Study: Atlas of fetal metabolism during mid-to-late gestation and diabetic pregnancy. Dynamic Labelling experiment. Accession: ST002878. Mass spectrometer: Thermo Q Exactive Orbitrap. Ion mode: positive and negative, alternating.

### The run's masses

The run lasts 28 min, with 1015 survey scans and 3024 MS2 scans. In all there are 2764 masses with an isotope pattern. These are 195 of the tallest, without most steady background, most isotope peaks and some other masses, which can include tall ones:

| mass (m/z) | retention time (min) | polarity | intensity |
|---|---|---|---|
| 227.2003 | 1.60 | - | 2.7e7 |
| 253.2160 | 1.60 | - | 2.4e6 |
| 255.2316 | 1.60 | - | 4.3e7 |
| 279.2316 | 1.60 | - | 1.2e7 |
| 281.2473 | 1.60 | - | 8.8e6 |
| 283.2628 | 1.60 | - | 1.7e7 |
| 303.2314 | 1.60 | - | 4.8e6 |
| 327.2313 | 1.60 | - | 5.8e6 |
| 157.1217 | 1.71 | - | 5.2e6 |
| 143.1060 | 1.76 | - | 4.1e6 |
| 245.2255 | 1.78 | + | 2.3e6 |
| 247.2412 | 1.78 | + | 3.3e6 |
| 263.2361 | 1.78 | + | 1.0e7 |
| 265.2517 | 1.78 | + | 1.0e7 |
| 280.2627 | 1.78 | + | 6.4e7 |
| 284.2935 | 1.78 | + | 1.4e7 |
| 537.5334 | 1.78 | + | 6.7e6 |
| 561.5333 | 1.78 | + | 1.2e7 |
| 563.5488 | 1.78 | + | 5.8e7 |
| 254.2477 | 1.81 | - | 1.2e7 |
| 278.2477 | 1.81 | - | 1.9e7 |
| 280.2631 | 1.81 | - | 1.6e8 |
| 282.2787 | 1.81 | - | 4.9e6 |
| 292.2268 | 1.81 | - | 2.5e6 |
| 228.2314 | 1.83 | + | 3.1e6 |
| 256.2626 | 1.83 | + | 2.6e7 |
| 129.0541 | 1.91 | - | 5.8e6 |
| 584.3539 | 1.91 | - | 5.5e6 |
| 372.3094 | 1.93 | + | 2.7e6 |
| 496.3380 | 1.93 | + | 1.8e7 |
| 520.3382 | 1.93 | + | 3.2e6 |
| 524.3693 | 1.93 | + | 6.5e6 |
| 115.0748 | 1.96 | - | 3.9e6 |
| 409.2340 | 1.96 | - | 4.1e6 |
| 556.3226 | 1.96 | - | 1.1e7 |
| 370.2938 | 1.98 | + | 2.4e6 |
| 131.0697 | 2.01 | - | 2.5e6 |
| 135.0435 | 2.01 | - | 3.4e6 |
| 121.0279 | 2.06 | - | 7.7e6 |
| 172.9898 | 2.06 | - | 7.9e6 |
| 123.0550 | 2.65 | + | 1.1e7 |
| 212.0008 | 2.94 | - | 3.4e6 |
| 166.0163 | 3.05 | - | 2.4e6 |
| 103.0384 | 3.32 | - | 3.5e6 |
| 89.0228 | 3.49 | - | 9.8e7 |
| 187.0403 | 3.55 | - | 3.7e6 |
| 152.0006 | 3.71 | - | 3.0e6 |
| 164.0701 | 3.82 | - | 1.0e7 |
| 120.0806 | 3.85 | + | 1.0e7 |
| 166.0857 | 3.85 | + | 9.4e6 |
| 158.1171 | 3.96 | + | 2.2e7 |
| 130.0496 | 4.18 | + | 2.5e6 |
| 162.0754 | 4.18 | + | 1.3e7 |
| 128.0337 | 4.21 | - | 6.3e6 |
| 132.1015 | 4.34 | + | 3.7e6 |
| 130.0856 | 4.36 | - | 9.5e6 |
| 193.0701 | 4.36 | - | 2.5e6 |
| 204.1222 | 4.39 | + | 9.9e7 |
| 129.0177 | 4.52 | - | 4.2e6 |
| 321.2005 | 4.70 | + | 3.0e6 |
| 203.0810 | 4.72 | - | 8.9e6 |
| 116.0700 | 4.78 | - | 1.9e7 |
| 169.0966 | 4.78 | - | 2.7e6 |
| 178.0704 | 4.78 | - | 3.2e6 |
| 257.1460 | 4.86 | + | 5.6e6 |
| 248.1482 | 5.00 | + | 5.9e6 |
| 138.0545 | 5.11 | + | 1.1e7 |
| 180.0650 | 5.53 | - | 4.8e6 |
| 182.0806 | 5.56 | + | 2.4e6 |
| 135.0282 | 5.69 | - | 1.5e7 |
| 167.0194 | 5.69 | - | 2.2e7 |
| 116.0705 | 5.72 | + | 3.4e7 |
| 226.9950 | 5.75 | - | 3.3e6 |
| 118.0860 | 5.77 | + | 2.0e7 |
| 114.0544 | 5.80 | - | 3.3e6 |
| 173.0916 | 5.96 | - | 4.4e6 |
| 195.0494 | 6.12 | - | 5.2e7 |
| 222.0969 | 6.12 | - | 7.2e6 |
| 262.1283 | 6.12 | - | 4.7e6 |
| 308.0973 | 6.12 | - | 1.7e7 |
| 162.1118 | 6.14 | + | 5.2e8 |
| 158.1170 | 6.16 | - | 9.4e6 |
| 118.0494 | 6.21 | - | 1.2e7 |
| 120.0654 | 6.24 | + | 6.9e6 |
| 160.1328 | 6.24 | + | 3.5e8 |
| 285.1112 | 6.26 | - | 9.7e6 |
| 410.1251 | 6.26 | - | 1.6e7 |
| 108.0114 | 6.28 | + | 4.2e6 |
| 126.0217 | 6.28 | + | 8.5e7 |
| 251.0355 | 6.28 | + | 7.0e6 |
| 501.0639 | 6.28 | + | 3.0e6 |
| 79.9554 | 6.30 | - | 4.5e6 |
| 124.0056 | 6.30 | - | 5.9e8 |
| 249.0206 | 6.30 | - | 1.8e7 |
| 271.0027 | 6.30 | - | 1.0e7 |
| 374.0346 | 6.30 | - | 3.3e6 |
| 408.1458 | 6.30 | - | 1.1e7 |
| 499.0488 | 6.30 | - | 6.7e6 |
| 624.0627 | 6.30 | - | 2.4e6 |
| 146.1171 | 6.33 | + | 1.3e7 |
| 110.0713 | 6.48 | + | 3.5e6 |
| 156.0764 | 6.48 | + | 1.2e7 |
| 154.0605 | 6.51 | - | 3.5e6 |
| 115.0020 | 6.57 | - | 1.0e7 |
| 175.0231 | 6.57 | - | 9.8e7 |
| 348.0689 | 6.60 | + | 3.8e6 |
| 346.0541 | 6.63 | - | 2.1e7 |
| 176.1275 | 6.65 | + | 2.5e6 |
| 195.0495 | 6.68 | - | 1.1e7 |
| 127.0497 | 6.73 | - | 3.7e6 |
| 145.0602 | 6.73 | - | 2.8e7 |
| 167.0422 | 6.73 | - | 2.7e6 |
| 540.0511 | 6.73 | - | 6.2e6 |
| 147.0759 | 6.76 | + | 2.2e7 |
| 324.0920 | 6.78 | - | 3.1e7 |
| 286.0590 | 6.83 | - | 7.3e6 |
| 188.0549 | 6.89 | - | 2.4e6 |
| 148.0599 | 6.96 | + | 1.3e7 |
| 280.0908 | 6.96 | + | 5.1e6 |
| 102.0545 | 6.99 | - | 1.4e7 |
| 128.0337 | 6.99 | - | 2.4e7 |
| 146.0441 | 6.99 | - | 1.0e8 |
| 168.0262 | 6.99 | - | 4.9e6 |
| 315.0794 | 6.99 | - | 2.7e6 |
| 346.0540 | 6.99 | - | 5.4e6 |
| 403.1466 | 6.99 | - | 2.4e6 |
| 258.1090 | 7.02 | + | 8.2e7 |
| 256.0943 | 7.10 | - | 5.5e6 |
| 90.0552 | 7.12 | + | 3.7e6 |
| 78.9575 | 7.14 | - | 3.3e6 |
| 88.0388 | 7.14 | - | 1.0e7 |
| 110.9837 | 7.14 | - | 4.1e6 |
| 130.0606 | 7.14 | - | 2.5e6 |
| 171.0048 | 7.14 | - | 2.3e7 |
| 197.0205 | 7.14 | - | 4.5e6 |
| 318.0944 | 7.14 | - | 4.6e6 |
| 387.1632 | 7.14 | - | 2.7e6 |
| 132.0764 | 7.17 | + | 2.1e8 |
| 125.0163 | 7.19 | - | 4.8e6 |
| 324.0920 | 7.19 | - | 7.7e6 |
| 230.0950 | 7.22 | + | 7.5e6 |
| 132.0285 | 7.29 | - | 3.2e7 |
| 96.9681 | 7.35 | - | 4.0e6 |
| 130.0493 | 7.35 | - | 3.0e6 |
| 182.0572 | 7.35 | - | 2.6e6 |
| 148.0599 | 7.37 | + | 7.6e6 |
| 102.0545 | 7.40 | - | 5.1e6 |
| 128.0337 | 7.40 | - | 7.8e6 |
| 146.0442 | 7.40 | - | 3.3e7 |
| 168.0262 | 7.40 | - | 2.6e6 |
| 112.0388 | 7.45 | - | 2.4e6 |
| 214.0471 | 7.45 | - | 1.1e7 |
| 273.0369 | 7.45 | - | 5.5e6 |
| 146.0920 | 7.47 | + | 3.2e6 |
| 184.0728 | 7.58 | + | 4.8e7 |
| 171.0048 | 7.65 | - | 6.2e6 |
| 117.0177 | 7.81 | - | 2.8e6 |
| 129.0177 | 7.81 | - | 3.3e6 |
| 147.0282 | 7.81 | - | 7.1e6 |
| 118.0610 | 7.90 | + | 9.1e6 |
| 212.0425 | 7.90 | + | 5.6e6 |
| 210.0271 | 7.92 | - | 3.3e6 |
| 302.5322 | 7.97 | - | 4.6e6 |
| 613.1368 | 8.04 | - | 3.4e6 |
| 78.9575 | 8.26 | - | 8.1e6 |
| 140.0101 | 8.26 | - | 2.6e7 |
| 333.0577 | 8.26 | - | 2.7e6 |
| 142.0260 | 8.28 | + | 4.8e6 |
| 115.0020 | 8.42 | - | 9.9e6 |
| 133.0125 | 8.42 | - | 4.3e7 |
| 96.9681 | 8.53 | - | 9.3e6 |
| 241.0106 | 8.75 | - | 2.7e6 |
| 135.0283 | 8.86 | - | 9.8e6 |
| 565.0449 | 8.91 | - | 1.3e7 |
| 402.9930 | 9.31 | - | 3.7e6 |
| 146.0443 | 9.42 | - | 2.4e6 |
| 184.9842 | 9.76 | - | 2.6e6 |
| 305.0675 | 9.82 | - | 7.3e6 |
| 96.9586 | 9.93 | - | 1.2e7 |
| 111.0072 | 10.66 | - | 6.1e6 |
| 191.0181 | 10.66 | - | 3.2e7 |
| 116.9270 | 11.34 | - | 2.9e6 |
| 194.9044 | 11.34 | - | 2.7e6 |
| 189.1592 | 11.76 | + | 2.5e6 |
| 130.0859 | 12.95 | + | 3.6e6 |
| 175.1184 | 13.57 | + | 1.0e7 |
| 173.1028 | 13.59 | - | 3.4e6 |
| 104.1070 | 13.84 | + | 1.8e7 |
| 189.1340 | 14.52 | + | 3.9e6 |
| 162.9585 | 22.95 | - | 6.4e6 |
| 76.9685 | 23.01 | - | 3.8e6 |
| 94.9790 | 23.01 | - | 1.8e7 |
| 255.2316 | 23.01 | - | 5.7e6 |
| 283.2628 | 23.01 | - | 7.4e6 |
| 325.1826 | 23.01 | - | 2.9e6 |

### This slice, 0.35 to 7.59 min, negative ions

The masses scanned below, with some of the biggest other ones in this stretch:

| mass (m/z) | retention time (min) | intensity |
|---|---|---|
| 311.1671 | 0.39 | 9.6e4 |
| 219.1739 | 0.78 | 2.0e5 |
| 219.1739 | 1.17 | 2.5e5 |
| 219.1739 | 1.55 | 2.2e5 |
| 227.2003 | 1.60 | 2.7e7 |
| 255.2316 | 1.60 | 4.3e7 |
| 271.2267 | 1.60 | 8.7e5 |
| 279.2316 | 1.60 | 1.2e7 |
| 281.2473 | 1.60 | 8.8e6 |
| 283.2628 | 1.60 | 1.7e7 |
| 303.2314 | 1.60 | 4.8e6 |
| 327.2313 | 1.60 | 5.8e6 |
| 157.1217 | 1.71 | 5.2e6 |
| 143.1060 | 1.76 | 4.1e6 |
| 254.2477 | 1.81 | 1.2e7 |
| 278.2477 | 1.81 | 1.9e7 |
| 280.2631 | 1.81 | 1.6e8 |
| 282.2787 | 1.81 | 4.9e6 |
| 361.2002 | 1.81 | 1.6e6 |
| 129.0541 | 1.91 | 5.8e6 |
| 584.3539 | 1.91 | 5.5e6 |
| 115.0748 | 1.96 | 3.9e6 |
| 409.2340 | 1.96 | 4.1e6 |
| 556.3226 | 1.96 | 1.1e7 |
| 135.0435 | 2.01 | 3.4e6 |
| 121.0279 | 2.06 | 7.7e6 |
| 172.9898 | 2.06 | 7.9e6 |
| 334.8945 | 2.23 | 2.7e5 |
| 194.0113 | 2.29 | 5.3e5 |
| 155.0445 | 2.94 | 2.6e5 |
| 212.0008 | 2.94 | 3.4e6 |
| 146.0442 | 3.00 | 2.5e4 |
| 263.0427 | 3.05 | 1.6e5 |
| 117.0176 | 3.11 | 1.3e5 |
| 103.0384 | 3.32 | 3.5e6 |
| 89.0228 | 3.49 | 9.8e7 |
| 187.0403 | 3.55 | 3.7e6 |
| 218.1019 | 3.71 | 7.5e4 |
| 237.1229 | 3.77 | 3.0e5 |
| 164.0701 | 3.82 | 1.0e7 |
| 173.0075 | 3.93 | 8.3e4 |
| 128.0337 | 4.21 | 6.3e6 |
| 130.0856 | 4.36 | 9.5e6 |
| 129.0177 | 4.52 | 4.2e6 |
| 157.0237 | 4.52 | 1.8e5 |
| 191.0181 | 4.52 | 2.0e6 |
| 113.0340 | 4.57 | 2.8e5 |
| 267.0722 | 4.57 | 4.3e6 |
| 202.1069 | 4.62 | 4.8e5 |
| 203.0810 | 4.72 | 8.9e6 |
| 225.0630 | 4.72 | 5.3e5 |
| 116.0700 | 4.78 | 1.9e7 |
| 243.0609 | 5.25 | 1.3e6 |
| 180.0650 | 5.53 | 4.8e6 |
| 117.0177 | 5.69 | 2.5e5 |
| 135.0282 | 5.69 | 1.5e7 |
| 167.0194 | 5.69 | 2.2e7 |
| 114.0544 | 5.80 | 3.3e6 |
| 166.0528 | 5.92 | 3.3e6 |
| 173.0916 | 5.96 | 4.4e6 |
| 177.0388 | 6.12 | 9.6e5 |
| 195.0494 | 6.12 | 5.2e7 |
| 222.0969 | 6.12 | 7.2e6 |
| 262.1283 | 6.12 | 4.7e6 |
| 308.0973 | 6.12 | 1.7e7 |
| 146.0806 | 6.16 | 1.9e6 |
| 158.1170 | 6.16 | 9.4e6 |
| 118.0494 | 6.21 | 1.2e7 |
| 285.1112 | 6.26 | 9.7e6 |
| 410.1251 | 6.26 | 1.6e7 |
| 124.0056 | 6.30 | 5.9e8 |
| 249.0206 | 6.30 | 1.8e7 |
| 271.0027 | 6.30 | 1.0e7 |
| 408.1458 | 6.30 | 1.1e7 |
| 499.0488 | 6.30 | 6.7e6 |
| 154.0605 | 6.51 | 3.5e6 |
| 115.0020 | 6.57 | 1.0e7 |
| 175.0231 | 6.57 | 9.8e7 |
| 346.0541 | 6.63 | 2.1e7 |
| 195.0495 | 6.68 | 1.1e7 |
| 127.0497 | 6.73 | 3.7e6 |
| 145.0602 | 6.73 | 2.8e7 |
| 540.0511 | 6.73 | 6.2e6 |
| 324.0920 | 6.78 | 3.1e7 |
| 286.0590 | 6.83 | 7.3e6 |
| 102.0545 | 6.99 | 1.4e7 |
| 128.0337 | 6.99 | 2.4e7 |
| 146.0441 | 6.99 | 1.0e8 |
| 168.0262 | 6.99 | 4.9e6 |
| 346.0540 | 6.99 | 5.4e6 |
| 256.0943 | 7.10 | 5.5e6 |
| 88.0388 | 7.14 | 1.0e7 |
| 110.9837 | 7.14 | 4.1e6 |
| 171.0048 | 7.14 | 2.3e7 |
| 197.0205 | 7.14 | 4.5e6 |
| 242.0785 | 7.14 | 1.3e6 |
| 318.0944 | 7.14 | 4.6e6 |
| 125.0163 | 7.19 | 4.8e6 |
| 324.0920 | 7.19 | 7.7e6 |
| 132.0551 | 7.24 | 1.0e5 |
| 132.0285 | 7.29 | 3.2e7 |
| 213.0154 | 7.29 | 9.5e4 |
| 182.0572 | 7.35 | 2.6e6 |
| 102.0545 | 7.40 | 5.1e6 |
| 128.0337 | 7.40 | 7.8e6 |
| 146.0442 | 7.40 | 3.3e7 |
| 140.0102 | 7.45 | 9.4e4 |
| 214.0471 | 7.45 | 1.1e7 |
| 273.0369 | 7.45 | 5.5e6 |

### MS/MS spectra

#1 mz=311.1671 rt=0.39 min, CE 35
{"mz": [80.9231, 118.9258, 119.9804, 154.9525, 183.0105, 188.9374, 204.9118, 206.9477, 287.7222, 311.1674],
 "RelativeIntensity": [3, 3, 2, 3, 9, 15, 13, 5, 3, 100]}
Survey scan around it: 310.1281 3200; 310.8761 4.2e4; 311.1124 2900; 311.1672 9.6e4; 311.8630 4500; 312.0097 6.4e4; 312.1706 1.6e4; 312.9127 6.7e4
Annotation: Ion formula probably C17H27O3S-.

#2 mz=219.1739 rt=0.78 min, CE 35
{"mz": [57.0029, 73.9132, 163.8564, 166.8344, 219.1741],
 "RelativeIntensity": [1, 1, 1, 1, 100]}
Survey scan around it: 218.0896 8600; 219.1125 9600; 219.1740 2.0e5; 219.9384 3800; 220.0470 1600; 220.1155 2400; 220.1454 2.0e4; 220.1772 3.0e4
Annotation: Ion formula probably C15H23O-.

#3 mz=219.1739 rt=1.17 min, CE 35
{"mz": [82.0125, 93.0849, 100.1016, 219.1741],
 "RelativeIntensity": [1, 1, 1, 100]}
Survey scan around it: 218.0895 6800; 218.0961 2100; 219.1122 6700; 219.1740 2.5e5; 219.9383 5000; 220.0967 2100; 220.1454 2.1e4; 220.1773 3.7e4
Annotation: Ion formula probably C15H23O-.

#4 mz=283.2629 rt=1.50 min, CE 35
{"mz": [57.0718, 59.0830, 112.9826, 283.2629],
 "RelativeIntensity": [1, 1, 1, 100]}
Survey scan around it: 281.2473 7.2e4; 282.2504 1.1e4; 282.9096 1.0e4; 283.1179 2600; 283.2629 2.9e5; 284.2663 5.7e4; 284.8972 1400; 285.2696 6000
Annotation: Ion formula C18H35O2-; adduct and structure open.

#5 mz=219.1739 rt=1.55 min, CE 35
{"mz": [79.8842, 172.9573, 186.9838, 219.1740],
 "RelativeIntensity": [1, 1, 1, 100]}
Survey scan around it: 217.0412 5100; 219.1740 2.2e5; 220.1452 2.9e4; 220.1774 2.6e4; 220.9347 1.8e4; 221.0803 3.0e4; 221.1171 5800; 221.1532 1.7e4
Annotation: Ion formula probably C15H23O-.

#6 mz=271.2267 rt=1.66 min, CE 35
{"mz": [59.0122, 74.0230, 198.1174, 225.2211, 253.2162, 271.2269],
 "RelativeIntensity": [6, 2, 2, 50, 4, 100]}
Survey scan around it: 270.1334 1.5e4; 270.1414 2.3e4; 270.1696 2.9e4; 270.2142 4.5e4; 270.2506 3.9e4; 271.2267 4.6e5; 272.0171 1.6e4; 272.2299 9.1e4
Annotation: Ion formula C16H31O3-; adduct and structure open. Class: Fatty Acyls.
Assigned peaks: 271.2269 C16H31O3- (precursor) | 253.2162 C16H29O2- (loss of H2O) | 225.2211 C15H29O- (loss of CH2O2)

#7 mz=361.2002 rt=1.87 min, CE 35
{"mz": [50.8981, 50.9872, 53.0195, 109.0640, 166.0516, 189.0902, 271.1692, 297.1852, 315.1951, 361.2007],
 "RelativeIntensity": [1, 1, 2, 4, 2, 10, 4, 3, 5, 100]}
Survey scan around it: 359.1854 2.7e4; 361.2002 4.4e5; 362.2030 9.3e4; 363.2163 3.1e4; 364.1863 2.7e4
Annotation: Neutral losses: CH2O2 to 315.1951, CH2O2 + H2O to 297.1852. No confident formula. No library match.

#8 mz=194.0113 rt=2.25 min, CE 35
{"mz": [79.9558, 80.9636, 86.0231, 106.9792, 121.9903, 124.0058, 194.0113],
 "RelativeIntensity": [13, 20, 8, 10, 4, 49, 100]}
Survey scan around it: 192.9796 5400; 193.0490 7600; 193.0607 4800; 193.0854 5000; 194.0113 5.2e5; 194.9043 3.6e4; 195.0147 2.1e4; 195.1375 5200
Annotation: Likely formula C5H9NO5S ([M-H]-, ion C5H8NO5S-).

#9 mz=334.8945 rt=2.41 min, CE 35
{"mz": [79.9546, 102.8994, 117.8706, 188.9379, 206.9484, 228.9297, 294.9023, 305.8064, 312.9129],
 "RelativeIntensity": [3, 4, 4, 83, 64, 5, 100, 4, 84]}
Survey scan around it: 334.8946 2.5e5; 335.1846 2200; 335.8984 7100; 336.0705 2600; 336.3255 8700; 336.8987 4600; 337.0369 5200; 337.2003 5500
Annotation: Reads as inorganic or metal-containing ion.

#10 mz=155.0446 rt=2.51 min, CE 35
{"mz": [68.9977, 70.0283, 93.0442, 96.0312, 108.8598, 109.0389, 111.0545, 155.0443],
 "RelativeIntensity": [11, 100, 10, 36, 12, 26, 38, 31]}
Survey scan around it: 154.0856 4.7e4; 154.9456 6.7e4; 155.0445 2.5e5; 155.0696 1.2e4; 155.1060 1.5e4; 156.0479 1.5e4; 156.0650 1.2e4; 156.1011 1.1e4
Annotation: Neutral losses: CO2 to 111.0545, CH2O2 to 109.0389. No confident formula. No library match.

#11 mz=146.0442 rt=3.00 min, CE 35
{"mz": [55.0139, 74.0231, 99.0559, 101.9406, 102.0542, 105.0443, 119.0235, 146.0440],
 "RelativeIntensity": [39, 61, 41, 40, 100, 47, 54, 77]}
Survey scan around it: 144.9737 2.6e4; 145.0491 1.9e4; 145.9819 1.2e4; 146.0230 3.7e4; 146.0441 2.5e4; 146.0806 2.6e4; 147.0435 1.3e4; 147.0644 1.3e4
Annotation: Ion formula probably C5H8NO4-. May be an in-source fragment. The spectrum may be mixed.

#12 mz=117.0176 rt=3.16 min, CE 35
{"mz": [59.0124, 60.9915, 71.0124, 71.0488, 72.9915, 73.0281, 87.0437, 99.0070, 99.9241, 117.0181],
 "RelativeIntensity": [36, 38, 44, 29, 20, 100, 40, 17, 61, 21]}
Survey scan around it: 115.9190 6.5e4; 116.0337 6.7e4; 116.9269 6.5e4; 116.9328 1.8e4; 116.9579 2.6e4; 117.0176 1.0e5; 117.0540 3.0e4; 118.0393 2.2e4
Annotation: Neutral losses: CO2 to 73.0281, CH2O2 to 71.0124. No confident formula. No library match. The spectrum may be mixed.

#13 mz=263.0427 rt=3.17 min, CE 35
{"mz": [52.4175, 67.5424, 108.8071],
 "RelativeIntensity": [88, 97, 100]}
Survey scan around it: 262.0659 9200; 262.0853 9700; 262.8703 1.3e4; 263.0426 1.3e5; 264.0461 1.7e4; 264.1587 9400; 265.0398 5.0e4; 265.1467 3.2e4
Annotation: Ion formula C9H12ClN2O5-; adduct and structure open. This ion alone may not settle the call. Some main peaks are unassigned, so the spectrum may be mixed.

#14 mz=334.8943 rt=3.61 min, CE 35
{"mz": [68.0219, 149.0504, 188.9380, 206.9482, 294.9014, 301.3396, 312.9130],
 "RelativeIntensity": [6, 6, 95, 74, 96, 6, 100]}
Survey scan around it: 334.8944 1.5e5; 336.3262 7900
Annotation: Reads as inorganic or metal-containing ion.

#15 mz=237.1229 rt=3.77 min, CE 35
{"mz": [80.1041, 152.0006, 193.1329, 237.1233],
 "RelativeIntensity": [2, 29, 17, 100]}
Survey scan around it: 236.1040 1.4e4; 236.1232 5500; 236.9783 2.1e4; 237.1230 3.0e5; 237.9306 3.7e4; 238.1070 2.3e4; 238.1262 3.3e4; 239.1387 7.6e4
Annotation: Ion formula C12H17N2O3-; adduct and structure open. This scan alone may not settle the call.

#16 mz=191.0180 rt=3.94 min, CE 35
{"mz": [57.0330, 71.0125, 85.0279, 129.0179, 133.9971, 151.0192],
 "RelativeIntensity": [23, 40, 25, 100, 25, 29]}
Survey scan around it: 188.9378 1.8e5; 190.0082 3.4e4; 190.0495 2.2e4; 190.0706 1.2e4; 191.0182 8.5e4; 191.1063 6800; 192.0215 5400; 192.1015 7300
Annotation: Ion formula C6H7O7-; adduct and structure open. This scan alone may not settle the call.

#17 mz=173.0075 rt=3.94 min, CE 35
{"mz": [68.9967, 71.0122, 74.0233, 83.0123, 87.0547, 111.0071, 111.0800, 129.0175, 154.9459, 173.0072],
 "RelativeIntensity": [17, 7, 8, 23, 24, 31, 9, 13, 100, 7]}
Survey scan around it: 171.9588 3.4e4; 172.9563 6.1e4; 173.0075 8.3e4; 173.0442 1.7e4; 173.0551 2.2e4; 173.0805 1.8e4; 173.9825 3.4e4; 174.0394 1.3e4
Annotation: Ion formula probably C6H5O6-. This ion alone may not settle the call. Some main peaks are unassigned, so the spectrum may be mixed. The spectrum may be mixed.

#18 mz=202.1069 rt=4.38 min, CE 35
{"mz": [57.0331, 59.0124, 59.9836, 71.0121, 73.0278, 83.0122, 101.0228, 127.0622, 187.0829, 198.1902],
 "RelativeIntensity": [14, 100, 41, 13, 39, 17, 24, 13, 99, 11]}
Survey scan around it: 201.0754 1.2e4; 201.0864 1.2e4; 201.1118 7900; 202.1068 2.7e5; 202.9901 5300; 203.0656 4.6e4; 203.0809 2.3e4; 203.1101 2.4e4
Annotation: Likely formula C9H17NO4 ([M-H]-, ion C9H16NO4-). Some main peaks are unassigned, so the spectrum may be mixed.

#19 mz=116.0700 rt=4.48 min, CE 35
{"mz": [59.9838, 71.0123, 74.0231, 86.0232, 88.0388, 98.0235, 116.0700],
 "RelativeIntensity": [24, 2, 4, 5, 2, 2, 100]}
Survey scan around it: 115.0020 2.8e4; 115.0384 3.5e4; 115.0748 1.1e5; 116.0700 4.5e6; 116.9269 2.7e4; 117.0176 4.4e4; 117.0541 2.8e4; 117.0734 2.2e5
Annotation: Neutral losses: C2H4 to 88.0388, C3H6 to 74.0231, C2H7N to 71.0123. No confident formula. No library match.

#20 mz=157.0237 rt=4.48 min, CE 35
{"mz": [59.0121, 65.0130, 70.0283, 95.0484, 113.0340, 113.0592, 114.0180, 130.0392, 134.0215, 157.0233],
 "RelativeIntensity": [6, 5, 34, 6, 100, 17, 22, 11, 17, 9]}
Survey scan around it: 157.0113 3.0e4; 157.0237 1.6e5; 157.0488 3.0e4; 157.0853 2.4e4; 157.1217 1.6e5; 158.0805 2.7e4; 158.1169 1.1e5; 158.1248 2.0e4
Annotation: Ion formula C5H5N2O4-; adduct and structure open. The spectrum may be mixed.

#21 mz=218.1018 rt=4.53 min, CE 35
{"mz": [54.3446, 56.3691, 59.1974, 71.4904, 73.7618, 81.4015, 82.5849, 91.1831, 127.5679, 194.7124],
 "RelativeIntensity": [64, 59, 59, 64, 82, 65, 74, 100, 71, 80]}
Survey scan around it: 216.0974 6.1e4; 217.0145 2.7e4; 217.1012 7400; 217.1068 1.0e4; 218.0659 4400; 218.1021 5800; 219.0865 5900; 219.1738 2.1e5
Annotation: Ion formula C9H16NO5-; adduct and structure open. This scan alone may not settle the call. Some main peaks are unassigned, so the spectrum may be mixed.

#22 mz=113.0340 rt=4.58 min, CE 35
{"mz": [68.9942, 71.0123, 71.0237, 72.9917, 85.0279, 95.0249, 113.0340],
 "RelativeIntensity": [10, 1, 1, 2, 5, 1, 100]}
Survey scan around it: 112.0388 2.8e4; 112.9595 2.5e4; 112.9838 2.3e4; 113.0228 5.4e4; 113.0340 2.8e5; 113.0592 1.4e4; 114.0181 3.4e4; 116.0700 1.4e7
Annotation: Neutral losses: H2O to 95.0249, C2H2O to 71.0237. Fragments with one fitting formula: 95.0249 C4H3N2O-. No confident formula. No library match.

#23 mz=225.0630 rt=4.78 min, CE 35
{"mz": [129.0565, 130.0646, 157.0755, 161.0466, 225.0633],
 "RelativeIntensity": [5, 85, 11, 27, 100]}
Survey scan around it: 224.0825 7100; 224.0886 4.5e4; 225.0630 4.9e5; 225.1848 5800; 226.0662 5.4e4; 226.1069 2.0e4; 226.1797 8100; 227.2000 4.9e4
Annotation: Ion formula C11H10N2NaO2-; adduct and structure open. This ion alone may not settle the call.

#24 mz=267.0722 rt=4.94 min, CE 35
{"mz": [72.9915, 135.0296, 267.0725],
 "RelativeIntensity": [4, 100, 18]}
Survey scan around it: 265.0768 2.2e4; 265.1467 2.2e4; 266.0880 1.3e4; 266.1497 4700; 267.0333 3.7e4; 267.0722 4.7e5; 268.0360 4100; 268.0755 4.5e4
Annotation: Ion formula probably C10H11N4O5-.
Assigned peaks: 267.0725 C10H11N4O5- (precursor) | 135.0296 C4H7O5- (loss of C6H4N4)
Chance of each structure for C10H12N4O5 [M-H]-: Inosine, O=c1nc[nH]c2c1ncn2C1OC(CO)C(O)C1O, p=0.34 | Allopurinol riboside, OCC1OC(n2ncc3c(O)ncnc32)C(O)C1O, p=0.04 | something else, p=0.62

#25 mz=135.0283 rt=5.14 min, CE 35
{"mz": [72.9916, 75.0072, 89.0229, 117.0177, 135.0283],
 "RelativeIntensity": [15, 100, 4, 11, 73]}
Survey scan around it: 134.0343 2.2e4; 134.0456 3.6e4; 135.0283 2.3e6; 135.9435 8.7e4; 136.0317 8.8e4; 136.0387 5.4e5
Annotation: Neutral losses: H2O to 117.0177, C2H4O2 to 75.0072. No confident formula. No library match.

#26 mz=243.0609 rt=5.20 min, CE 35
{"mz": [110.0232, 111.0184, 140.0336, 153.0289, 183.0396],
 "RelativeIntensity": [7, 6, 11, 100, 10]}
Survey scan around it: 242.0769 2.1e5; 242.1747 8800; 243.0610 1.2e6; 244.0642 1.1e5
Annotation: C9H12N2O6, seen as [M-H]-; assigned to Pseudouridine, O=c1[nH]cc(C2OC(CO)C(O)C2O)c(=O)[nH]1.

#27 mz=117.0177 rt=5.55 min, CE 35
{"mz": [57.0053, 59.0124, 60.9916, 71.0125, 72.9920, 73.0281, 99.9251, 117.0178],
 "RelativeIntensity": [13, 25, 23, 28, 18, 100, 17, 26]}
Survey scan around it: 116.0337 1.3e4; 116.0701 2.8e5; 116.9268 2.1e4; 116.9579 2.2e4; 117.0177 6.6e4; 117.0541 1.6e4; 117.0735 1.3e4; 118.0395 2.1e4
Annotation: Neutral losses: CO2 to 73.0281. No confident formula. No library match. The spectrum may be mixed.

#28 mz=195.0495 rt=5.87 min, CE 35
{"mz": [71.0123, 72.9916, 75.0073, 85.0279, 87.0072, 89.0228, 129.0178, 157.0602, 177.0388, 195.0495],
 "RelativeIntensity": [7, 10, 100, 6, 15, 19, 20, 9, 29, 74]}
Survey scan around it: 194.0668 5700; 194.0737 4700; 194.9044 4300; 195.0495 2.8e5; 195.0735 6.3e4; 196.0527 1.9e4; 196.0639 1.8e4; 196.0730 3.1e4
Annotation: Ion formula C6H11O7-; adduct and structure open. This scan alone may not settle the call. Some main peaks are unassigned, so the spectrum may be mixed.

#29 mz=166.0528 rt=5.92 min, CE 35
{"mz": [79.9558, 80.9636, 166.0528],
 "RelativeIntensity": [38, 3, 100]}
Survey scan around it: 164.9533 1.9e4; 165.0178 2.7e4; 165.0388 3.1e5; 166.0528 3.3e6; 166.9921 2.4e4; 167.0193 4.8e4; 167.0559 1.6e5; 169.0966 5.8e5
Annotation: Reads as inorganic or metal-containing ion. This scan alone may not settle the call.

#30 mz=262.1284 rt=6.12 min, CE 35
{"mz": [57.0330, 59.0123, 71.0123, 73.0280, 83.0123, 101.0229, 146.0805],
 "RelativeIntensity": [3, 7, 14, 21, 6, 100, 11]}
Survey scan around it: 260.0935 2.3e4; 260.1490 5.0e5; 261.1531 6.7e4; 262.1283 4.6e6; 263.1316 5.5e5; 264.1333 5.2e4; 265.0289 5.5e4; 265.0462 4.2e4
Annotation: No confident formula. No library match.

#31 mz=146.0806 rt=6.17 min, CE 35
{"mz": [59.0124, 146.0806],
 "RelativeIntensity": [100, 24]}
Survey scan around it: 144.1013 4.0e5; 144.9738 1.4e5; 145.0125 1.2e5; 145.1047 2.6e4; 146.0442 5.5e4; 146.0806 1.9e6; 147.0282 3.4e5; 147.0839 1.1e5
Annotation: Ion formula C6H12NO3-; adduct and structure open. This scan alone may not settle the call.

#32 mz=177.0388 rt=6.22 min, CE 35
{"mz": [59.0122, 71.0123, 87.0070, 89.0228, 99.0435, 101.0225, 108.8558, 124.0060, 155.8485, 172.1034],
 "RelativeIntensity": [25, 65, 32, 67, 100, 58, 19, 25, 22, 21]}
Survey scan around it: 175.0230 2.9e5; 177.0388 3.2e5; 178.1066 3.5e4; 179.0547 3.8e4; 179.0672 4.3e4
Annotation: Ion formula C6H9O6-; adduct and structure open. This ion alone may not settle the call. Some main peaks are unassigned, so the spectrum may be mixed.

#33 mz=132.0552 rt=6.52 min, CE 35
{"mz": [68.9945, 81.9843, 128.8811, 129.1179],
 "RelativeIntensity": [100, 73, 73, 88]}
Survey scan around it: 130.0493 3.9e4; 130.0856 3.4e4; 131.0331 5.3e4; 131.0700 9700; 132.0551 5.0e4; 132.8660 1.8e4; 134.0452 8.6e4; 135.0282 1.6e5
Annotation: Ion formula probably C7H6N3-. This scan alone may not settle the call. Some main peaks are unassigned, so the spectrum may be mixed.

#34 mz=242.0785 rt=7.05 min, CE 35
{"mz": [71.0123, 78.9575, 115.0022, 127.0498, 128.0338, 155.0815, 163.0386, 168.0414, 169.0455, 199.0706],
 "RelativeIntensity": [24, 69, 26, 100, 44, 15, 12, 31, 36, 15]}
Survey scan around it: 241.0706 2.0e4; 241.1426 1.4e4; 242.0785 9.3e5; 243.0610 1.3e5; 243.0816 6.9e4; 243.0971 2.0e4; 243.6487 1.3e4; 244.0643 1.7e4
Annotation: Ion formula C7H17NO6P-; adduct and structure open. This scan alone may not settle the call.

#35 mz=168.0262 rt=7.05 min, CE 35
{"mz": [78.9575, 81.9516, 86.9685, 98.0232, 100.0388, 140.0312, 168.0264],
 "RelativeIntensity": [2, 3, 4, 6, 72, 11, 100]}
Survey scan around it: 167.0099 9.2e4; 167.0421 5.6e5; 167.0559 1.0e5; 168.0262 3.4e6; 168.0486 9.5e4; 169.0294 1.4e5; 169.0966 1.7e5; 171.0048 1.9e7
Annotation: Reads as salt cluster ion (C5H7NO4Na-).

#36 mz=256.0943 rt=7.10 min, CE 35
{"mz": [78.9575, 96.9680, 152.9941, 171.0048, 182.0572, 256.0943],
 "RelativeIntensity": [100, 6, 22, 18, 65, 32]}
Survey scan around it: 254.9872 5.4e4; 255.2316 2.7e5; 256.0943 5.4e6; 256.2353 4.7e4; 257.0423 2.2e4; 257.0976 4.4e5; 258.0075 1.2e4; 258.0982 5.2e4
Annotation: Ion formula C8H19NO6P-; adduct and structure open. Some main peaks are unassigned, so the spectrum may be mixed.

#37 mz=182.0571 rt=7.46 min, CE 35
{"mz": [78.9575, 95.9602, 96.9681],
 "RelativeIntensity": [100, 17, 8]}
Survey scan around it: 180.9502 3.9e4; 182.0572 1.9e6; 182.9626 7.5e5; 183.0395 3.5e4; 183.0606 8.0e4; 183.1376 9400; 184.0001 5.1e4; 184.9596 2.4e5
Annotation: Reads as inorganic or metal-containing ion.

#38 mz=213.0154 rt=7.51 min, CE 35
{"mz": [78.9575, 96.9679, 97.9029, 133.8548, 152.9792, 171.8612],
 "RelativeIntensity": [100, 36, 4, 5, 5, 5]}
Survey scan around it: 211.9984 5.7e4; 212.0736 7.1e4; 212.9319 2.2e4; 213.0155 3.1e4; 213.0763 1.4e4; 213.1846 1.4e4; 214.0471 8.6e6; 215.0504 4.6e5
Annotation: Likely formula C5H11O7P ([M-H]-, ion C5H10O7P-). Some main peaks are unassigned, so the spectrum may be mixed. The spectrum may be mixed.

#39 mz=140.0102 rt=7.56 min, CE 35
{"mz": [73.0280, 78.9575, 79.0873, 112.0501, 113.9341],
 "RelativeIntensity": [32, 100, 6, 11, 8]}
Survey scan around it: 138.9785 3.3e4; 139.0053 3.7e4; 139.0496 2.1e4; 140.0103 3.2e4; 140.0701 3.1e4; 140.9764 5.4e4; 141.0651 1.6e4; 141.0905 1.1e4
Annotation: Ion formula C2H7NO4P-; adduct and structure open. Some main peaks are unassigned, so the spectrum may be mixed. The spectrum may be mixed.

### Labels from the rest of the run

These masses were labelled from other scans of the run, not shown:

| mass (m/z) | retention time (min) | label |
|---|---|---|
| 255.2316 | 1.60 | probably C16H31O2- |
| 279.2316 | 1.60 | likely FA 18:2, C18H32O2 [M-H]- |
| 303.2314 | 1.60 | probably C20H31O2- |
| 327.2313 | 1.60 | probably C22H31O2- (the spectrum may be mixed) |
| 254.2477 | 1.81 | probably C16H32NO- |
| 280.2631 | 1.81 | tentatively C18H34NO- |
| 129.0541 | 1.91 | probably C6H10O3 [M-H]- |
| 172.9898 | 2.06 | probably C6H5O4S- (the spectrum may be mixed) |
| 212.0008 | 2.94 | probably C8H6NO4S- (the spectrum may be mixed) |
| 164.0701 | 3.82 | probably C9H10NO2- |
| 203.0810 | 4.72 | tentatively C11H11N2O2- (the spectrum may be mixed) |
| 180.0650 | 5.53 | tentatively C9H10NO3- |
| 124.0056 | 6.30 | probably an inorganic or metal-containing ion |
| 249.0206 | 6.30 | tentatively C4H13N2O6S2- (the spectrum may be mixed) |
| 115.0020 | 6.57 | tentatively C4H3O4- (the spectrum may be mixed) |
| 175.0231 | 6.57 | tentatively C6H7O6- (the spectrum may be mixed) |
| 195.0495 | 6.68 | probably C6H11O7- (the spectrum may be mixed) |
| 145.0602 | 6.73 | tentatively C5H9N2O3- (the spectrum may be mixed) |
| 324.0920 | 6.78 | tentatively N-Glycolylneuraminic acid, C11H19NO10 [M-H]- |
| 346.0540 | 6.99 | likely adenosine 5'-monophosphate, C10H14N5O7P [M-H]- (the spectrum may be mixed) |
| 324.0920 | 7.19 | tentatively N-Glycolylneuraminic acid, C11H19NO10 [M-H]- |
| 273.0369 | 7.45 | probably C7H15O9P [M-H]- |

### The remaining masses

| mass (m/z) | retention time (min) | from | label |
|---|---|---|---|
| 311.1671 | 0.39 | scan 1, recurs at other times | tentatively C17H27O3S- (perhaps background, or a peak's tail) |
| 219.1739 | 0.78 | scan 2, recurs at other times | tentatively C15H23O- (perhaps background, or a peak's tail) |
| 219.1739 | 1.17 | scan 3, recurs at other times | tentatively C15H23O- (perhaps background, or a peak's tail) |
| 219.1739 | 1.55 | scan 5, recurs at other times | tentatively C15H23O- (perhaps background, or a peak's tail) |
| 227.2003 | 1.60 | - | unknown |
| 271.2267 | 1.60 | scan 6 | C16H31O3- |
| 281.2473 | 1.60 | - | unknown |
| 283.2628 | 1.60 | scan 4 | probably C18H35O2- |
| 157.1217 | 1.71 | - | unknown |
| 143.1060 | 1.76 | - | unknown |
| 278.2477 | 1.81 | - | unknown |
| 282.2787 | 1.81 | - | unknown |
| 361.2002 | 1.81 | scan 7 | unknown |
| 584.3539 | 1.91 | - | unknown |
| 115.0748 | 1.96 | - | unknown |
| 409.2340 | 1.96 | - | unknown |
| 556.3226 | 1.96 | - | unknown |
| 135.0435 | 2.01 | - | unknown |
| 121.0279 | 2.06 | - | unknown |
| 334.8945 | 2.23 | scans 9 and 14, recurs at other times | probably an inorganic or metal-containing ion (perhaps background, or a peak's tail) |
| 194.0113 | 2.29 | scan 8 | probably C5H9NO5S [M-H]- |
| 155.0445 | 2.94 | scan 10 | unknown |
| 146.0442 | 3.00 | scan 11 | tentatively C5H8NO4- (the spectrum may be mixed) |
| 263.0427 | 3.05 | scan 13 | probably C9H12ClN2O5- (the spectrum may be mixed) |
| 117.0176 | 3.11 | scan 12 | unknown |
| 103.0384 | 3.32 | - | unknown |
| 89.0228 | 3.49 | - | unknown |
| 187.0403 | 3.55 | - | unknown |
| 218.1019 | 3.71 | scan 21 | probably C9H16NO5- (the spectrum may be mixed) |
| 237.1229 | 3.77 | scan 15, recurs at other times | probably C12H17N2O3- (perhaps background, or a peak's tail) |
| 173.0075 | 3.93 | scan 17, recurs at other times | tentatively C6H5O6- (the spectrum may be mixed) (perhaps background, or a peak's tail) |
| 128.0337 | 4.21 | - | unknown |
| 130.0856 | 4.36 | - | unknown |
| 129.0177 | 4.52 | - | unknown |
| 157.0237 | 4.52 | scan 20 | probably C5H5N2O4- (the spectrum may be mixed) |
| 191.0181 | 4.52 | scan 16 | probably C6H7O7- |
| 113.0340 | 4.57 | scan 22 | unknown |
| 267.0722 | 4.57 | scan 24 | tentatively C10H11N4O5- |
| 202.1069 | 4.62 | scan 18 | probably C9H17NO4 [M-H]- (the spectrum may be mixed) |
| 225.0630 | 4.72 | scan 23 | probably C11H10N2NaO2- |
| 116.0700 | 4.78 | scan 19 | unknown |
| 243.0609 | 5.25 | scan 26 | likely Pseudouridine, C9H12N2O6 [M-H]- |
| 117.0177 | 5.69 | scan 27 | unknown |
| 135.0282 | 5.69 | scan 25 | unknown |
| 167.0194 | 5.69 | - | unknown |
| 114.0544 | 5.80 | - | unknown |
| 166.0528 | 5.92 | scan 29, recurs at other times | probably an inorganic or metal-containing ion (perhaps background, or a peak's tail) |
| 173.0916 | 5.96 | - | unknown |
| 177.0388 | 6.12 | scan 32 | probably C6H9O6- (the spectrum may be mixed) |
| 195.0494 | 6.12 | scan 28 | probably C6H11O7- (the spectrum may be mixed) |
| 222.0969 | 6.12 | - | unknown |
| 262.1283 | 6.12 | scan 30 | unknown |
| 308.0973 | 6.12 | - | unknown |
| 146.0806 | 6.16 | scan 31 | probably C6H12NO3- |
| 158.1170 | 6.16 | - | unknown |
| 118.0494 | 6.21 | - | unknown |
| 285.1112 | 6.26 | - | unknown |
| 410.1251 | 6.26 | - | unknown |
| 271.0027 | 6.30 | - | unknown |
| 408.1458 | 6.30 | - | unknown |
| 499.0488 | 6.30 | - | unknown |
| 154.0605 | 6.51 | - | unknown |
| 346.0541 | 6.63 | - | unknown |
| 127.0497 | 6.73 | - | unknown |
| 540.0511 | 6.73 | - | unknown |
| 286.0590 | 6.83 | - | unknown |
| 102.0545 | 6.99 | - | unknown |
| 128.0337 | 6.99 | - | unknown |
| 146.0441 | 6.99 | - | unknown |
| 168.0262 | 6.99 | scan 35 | probably a salt cluster ion |
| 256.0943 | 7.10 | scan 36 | probably C8H19NO6P- (the spectrum may be mixed) |
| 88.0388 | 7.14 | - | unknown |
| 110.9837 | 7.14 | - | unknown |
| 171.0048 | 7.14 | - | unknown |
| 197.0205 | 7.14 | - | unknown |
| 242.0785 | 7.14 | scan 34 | probably C7H17NO6P- |
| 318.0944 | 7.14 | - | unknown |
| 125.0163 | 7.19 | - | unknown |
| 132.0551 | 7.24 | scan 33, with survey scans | probably an isotope peak of 130.0493, and not the ion that its scan alone suggests |
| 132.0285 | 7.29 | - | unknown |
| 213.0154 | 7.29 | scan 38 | probably C5H11O7P [M-H]- (the spectrum may be mixed) |
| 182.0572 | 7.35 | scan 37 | probably an inorganic or metal-containing ion |
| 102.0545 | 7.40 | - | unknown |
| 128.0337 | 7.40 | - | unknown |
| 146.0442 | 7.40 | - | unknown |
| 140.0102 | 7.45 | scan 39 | probably C2H7NO4P- (the spectrum may be mixed) |
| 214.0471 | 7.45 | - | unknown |